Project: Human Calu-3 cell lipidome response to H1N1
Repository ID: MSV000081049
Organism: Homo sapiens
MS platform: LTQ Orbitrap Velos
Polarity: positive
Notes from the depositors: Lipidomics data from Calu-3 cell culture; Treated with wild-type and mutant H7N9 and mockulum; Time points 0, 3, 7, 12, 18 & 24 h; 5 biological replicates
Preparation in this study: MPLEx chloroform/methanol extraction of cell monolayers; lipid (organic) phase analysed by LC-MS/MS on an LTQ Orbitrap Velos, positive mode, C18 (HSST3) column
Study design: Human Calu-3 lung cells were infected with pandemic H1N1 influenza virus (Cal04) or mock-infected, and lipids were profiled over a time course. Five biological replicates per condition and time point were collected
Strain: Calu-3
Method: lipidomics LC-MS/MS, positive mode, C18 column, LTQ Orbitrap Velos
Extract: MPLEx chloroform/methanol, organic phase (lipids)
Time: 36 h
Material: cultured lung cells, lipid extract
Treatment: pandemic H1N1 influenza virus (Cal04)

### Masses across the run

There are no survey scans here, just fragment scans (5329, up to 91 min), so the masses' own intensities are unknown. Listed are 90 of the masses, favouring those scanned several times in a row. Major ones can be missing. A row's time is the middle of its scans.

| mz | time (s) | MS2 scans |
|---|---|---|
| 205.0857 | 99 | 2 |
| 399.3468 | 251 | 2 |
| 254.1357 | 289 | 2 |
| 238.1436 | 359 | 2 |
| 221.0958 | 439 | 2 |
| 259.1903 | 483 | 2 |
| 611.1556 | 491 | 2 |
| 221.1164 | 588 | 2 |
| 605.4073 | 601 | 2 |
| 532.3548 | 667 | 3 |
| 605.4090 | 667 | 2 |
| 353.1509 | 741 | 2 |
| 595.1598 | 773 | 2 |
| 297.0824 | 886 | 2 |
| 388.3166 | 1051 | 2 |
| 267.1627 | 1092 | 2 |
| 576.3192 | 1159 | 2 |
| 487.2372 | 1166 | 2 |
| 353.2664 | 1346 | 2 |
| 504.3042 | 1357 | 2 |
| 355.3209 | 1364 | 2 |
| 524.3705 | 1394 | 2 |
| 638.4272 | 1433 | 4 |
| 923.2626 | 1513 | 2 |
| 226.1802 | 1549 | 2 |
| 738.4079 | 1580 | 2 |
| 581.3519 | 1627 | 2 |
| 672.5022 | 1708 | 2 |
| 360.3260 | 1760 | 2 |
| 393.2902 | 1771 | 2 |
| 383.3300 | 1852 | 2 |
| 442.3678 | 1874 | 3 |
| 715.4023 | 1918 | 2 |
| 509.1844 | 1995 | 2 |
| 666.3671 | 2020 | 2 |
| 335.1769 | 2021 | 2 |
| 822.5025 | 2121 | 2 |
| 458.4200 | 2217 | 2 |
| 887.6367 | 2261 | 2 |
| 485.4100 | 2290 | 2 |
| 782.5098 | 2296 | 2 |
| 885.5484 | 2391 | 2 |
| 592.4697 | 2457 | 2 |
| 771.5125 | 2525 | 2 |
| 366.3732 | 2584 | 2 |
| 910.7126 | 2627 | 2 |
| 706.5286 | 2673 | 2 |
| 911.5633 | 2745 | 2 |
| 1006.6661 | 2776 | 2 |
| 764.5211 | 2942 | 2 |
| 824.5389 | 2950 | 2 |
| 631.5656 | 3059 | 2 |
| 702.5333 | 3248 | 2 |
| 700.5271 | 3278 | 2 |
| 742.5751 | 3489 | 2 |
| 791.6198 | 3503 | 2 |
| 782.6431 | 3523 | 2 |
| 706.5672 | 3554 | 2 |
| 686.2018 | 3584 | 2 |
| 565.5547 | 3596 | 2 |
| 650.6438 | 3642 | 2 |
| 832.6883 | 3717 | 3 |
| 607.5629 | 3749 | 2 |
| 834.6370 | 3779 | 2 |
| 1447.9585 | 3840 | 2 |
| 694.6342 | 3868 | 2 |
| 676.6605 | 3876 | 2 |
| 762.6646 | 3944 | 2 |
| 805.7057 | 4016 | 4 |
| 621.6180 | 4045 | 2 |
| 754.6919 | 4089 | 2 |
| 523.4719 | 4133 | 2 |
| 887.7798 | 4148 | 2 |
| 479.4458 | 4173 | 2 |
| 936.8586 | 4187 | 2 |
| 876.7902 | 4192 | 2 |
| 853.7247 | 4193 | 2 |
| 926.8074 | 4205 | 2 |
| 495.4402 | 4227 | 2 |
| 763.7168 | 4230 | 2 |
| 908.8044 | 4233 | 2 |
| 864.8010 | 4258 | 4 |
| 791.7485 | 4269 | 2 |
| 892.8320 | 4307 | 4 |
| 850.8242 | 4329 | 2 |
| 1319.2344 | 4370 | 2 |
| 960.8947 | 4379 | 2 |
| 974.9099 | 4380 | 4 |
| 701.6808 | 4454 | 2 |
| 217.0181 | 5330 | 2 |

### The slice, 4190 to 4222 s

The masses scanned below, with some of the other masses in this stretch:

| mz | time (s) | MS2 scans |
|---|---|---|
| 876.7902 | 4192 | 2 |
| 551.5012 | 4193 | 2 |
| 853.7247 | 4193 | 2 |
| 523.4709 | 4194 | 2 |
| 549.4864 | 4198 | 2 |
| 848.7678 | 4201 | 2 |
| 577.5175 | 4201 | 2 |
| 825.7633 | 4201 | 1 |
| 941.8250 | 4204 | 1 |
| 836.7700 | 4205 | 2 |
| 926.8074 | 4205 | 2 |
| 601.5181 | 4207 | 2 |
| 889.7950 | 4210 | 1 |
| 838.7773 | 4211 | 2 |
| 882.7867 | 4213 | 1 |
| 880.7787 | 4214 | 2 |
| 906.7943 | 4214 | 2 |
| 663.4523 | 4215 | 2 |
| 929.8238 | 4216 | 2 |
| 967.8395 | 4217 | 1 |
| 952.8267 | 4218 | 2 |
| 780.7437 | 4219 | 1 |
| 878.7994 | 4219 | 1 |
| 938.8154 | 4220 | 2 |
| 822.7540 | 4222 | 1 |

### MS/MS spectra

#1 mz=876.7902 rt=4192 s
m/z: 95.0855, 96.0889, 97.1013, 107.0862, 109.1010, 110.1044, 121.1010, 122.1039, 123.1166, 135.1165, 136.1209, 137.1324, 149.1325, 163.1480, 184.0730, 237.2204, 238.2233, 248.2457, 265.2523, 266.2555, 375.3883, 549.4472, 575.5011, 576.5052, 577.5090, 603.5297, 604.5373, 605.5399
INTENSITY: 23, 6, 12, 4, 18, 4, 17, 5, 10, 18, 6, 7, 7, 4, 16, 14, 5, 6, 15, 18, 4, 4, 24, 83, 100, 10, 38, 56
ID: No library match. No confident formula. Low-mass fragments fit 149.1325 C11H17+, 137.1324 C10H17+, 135.1165 C10H15+, 123.1166 C9H15+, 121.1010 C9H13+, 109.1010 C8H13+, 97.1013 C7H13+, 95.0855 C7H11+.

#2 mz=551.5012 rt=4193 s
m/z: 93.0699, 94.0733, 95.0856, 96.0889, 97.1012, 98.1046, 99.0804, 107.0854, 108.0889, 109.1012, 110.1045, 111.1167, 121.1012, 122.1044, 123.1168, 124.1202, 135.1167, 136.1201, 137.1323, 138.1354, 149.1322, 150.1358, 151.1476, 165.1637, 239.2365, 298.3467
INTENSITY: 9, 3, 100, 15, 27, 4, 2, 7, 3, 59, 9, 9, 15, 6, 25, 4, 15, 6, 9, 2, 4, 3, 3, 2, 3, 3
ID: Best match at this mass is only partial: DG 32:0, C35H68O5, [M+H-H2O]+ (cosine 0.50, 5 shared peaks). Tentative formulas, best first: C35H67O4+ 0.30. Low-mass fragments fit 137.1323 C10H17+, 135.1167 C10H15+, 123.1168 C9H15+, 121.1012 C9H13+, 111.1167 C8H15+, 109.1012 C8H13+, 107.0854 C8H11+, 97.1012 C7H13+, 95.0856 C7H11+, 93.0699 C7H9+.

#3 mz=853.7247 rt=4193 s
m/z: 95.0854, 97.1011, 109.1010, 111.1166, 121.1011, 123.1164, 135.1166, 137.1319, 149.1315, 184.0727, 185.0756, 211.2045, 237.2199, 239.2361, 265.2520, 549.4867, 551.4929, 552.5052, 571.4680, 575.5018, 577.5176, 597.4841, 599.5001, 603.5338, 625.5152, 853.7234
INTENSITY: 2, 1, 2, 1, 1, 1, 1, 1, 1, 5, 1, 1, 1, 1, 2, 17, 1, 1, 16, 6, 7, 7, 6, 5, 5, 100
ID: Best ion formula, uncertain: C53H98NaO6+.
Assigned peaks: 95.0854 C7H11+; 97.1011 C7H13+; 109.1010 C8H13+; 111.1166 C8H15+; 121.1011 C9H13+; 123.1164 C9H15+; 135.1166 C10H15+; 137.1319 C10H17+; 265.2520 C18H33O+; 571.4680 C35H64NaO4+; 597.4841 C37H66NaO4+; 625.5152 C39H70NaO4+; 853.7234 precursor

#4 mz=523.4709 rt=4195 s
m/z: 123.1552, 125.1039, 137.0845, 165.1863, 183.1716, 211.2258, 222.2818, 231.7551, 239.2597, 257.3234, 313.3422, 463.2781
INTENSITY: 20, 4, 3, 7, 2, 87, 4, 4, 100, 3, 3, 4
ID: Ion formula C33H63O4+; adduct and structure open. This scan alone may not settle the call.

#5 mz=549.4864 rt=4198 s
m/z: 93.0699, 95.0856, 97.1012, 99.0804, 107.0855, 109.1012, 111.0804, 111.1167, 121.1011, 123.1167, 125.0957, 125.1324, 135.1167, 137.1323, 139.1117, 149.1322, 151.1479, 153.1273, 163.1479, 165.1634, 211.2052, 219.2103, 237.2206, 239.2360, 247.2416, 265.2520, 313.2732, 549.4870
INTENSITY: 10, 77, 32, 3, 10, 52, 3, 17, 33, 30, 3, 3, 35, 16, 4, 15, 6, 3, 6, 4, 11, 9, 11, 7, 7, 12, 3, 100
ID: Ion C35H65O4+, likely [M+H-H2O]+ of C35H66O5; structure open. Likely class: Glycerolipids.
Assigned peaks: 93.0699 C7H9+; 95.0856 C7H11+; 97.1012 C7H13+; 99.0804 C6H11O+; 107.0855 C8H11+; 109.1012 C8H13+; 111.0804 C7H11O+; 111.1167 C8H15+; 121.1011 C9H13+; 123.1167 C9H15+; 125.0957 C8H13O+; 135.1167 C10H15+; 137.1323 C10H17+; 139.1117 C9H15O+; 149.1322 C11H17+; 151.1479 C11H19+; 153.1273 C10H17O+; 163.1479 C12H19+; 165.1634 C12H21+; 211.2052 C14H27O+; 219.2103 C16H27+; 237.2206 C16H29O+; 239.2360 C16H31O+; 247.2416 C18H31+; 265.2520 C18H33O+; 549.4870 precursor

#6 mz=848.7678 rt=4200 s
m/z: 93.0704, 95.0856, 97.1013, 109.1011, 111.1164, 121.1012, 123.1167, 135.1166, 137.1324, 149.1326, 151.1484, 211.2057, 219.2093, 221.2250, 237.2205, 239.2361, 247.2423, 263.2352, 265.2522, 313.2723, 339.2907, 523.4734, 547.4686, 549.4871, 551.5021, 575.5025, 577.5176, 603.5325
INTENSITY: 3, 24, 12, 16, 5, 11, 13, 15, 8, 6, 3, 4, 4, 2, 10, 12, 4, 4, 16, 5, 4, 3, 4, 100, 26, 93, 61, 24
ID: triacylglycerol; TG 50:2; C53H98O6; [M+NH4]+. Sum composition; the individual chains are not resolved.
Assigned peaks: 95.0856 C7H11+; 97.1013 C7H13+; 109.1011 C8H13+; 111.1164 C8H15+; 121.1012 C9H13+; 123.1167 C9H15+; 135.1166 C10H15+; 137.1324 C10H17+; 149.1326 C11H17+; 211.2057 C14H27O+; 237.2205 C16H29O+; 239.2361 C16H31O+; 247.2423 C18H31+; 265.2522 C18H33O+; 313.2723 C19H37O3+; 549.4871 C35H65O4+; 551.5021 C35H67O4+; 575.5025 C37H67O4+; 577.5176 C37H69O4+; 603.5325 C39H71O4+

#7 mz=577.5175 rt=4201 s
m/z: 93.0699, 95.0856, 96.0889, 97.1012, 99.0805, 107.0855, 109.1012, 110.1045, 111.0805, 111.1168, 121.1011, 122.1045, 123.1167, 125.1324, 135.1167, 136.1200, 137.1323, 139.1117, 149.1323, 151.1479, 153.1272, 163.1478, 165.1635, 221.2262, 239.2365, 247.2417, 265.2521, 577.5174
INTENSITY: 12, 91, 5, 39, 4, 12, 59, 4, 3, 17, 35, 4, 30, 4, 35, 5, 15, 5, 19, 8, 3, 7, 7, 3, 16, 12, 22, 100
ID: Ion formula C37H69O4+; adduct and structure open. Likely class: Glycerolipids.
Assigned peaks: 93.0699 C7H9+; 95.0856 C7H11+; 97.1012 C7H13+; 99.0805 C6H11O+; 107.0855 C8H11+; 109.1012 C8H13+; 111.1168 C8H15+; 121.1011 C9H13+; 123.1167 C9H15+; 125.1324 C9H17+; 135.1167 C10H15+; 137.1323 C10H17+; 139.1117 C9H15O+; 149.1323 C11H17+; 151.1479 C11H19+; 163.1478 C12H19+; 165.1635 C12H21+; 239.2365 C16H31O+; 247.2417 C18H31+; 265.2521 C18H33O+; 577.5174 precursor

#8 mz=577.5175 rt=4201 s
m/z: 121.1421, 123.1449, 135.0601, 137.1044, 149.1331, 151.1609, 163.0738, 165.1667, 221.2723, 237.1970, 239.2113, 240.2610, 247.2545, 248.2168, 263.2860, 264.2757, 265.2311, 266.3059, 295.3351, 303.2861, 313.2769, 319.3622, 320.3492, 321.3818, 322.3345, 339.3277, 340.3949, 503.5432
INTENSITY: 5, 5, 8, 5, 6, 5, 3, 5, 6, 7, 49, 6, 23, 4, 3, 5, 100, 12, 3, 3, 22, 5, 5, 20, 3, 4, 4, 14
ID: Ion formula C37H69O4+; adduct and structure open. This scan alone may not settle the call.

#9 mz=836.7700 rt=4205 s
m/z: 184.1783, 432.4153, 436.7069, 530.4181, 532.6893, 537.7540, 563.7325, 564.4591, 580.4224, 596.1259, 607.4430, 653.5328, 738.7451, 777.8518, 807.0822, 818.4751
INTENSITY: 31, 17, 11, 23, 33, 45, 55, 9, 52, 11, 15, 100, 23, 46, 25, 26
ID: Ion formula C52H102NO6+; adduct and structure open. This scan alone may not settle the call.

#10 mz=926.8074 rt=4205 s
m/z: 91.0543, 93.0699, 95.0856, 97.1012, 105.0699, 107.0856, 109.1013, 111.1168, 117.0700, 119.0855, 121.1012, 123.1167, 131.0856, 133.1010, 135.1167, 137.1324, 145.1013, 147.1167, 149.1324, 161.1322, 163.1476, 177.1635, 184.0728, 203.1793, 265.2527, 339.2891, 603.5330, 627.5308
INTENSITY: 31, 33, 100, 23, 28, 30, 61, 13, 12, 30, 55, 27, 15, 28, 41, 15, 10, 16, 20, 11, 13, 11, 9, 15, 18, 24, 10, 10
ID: Best ion formula, uncertain: C59H106NO6+. What was isolated is the M+2 isotope of that ion.

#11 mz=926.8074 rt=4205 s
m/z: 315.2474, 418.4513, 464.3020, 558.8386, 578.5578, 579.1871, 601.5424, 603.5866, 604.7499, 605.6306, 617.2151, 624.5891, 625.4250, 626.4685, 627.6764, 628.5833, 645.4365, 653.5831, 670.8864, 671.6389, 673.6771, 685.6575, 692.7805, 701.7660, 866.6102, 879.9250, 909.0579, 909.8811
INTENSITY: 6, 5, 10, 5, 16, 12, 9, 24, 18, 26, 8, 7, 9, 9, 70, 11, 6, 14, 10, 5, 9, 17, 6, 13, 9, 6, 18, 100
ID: Ion formula C59H106NO6+; adduct and structure open. What was isolated is the M+2 isotope of that ion.

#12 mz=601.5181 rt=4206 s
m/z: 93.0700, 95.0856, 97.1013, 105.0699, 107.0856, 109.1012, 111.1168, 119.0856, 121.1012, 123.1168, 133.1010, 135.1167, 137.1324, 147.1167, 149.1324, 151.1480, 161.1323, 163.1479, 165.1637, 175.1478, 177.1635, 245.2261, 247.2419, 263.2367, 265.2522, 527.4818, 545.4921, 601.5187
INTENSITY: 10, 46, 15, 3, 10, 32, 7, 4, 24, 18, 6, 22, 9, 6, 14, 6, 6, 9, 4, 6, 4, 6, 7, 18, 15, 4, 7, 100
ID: Ion C39H69O4+, likely [M+H-H2O]+ of C39H70O5; structure open.
Assigned peaks: 93.0700 C7H9+; 95.0856 C7H11+; 97.1013 C7H13+; 105.0699 C8H9+; 107.0856 C8H11+; 109.1012 C8H13+; 111.1168 C8H15+; 119.0856 C9H11+; 121.1012 C9H13+; 123.1168 C9H15+; 133.1010 C10H13+; 135.1167 C10H15+; 137.1324 C10H17+; 147.1167 C11H15+; 149.1324 C11H17+; 151.1480 C11H19+; 161.1323 C12H17+; 163.1479 C12H19+; 165.1637 C12H21+; 175.1478 C13H19+; 177.1635 C13H21+; 245.2261 C18H29+; 247.2419 C18H31+; 263.2367 C18H31O+; 265.2522 C18H33O+; 527.4818 C36H63O2+ (loss of C3H6O2); 545.4921 C36H65O3+ (loss of C3H4O); 601.5187 precursor

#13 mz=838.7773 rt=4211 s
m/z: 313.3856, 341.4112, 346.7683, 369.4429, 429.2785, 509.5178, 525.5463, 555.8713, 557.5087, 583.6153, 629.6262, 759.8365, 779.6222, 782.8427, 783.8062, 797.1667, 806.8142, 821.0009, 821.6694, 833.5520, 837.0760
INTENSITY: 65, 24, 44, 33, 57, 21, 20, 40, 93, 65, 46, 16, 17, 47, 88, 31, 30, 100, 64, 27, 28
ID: Best ion formula, uncertain: C52H102NO6+. What was isolated is the M+2 isotope of that ion.

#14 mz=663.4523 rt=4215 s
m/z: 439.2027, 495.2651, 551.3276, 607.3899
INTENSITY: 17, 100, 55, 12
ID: C42H63O4P, seen as [M+H]+. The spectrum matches Tris(2,4-di-tert-butylphenyl)phosphate, c1cc(OP(=O)(Oc2ccc(C(C)(C)C)cc2C(C)(C)C)Oc2ccc(C(C)(C)C)cc2C(C)(C)C)c(C(C)(C)C)cc1C(C)(C)C (MSI level 2). (Organic phosphoric acids and derivatives).
Assigned peaks: 439.2027 C26H32O4P+; 495.2651 C30H40O4P+; 551.3276 C34H48O4P+; 607.3899 C38H56O4P+ (loss of C4H8)

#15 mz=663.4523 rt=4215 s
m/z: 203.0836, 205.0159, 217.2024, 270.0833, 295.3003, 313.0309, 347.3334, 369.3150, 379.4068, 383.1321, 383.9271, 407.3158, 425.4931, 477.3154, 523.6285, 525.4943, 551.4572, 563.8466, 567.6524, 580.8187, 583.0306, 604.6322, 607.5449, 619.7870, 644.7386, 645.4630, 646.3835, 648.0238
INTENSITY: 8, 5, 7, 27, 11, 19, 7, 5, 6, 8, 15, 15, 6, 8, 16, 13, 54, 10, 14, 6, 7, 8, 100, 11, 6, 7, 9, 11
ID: Ion formula C42H64O4P+; adduct and structure open. This scan alone may not settle the call.

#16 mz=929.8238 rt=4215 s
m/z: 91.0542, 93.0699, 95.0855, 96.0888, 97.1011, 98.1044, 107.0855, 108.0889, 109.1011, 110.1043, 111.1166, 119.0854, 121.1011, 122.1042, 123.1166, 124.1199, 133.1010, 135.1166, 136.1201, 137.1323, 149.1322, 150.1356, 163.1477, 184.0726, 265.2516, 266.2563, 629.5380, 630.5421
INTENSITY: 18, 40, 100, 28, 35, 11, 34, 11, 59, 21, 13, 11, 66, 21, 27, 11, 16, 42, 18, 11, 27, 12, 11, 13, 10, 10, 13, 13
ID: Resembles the [M+NH4]+ spectrum of TG 55:5 (m/z 912.8015); the precursor differs by +H3N. That gives C58H109N2O6+. Treat the relationship as a lead only.
Assigned peaks: 91.0542 C7H7+; 93.0699 C7H9+; 95.0855 C7H11+; 97.1011 C7H13+; 107.0855 C8H11+; 109.1011 C8H13+; 111.1166 C8H15+; 119.0854 C9H11+; 121.1011 C9H13+; 123.1166 C9H15+; 133.1010 C10H13+; 135.1166 C10H15+; 137.1323 C10H17+; 149.1322 C11H17+; 163.1477 C12H19+; 265.2516 C18H33O+; 630.5421 C40H72NO4+

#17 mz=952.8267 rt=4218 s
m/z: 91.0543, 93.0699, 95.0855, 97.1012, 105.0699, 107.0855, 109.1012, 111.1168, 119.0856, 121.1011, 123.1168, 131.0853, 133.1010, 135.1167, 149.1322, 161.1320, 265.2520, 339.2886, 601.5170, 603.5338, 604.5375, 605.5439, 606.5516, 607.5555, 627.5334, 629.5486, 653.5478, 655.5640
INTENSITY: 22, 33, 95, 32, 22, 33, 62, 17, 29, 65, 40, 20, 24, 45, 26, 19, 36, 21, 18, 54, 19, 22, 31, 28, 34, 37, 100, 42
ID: Ion formula C61H110NO6+; adduct and structure open. Likely class: Glycerolipids. This scan alone may not settle the call.
Assigned peaks: 91.0543 C7H7+; 93.0699 C7H9+; 95.0855 C7H11+; 97.1012 C7H13+; 105.0699 C8H9+; 107.0855 C8H11+; 109.1012 C8H13+; 111.1168 C8H15+; 119.0856 C9H11+; 121.1011 C9H13+; 123.1168 C9H15+; 131.0853 C10H11+; 133.1010 C10H13+; 135.1167 C10H15+; 149.1322 C11H17+; 161.1320 C12H17+; 265.2520 C18H33O+; 339.2886 C21H39O3+; 601.5170 C39H69O4+; 603.5338 C39H71O4+; 627.5334 C41H71O4+; 629.5486 C41H73O4+; 653.5478 C43H73O4+; 655.5640 C43H75O4+

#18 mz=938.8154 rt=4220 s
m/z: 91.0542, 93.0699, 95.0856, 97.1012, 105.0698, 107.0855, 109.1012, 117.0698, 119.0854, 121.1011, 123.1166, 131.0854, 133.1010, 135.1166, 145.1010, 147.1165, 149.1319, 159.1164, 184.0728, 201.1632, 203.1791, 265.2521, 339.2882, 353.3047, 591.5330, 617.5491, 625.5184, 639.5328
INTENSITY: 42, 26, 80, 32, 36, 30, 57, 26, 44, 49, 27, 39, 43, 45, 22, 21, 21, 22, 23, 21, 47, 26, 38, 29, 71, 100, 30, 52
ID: Lipid: TG 57:6 (C60H104O6, [M+NH4]+).
Assigned peaks: 91.0542 C7H7+; 93.0699 C7H9+; 95.0856 C7H11+; 97.1012 C7H13+; 105.0698 C8H9+; 107.0855 C8H11+; 109.1012 C8H13+; 117.0698 C9H9+; 119.0854 C9H11+; 121.1011 C9H13+; 123.1166 C9H15+; 131.0854 C10H11+; 133.1010 C10H13+; 135.1166 C10H15+; 145.1010 C11H13+; 147.1165 C11H15+; 149.1319 C11H17+; 159.1164 C12H15+; 201.1632 C15H21+; 203.1791 C15H23+; 265.2521 C18H33O+; 339.2882 C21H39O3+; 353.3047 C22H41O3+; 591.5330 C38H71O4+; 617.5491 C40H73O4+; 625.5184 C41H69O4+; 639.5328 C42H71O4+

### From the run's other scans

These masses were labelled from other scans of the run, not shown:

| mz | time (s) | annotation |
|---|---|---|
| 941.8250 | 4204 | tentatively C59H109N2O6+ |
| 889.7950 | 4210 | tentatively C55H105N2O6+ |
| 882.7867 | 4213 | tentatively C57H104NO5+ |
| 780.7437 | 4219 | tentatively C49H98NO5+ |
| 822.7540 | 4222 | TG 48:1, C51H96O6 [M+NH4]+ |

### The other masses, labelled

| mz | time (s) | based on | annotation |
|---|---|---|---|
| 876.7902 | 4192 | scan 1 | unassigned |
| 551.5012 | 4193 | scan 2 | unassigned |
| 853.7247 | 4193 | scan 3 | tentatively C53H98NaO6+ |
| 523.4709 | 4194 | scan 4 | probably C33H63O4+ |
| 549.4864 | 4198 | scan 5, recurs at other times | probably C35H66O5 [M+H-H2O]+ (perhaps background, or a peak's tail) |
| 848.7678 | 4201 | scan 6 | TG 50:2, C53H98O6 [M+NH4]+ |
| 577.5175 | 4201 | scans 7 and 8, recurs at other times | C37H69O4+ (perhaps background, or a peak's tail) |
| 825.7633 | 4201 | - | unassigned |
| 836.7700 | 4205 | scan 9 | probably C52H102NO6+ |
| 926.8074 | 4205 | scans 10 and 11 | perhaps an isotope peak of C59H106NO6+ |
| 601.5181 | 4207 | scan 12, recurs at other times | probably C39H70O5 [M+H-H2O]+ (perhaps background, or a peak's tail) |
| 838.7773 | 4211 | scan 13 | perhaps an isotope peak of C52H102NO6+ |
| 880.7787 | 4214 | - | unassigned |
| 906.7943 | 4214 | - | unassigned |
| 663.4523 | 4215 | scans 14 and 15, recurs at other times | putatively Tris(2,4-di-tert-butylphenyl)phosphate, C42H63O4P [M+H]+, usually a lab contaminant (perhaps background, or a peak's tail) |
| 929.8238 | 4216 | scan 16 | C58H109N2O6+ |
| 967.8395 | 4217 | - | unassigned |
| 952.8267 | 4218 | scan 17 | probably C61H110NO6+ |
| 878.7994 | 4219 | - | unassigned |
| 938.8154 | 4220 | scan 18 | TG 57:6, C60H104O6 [M+NH4]+ |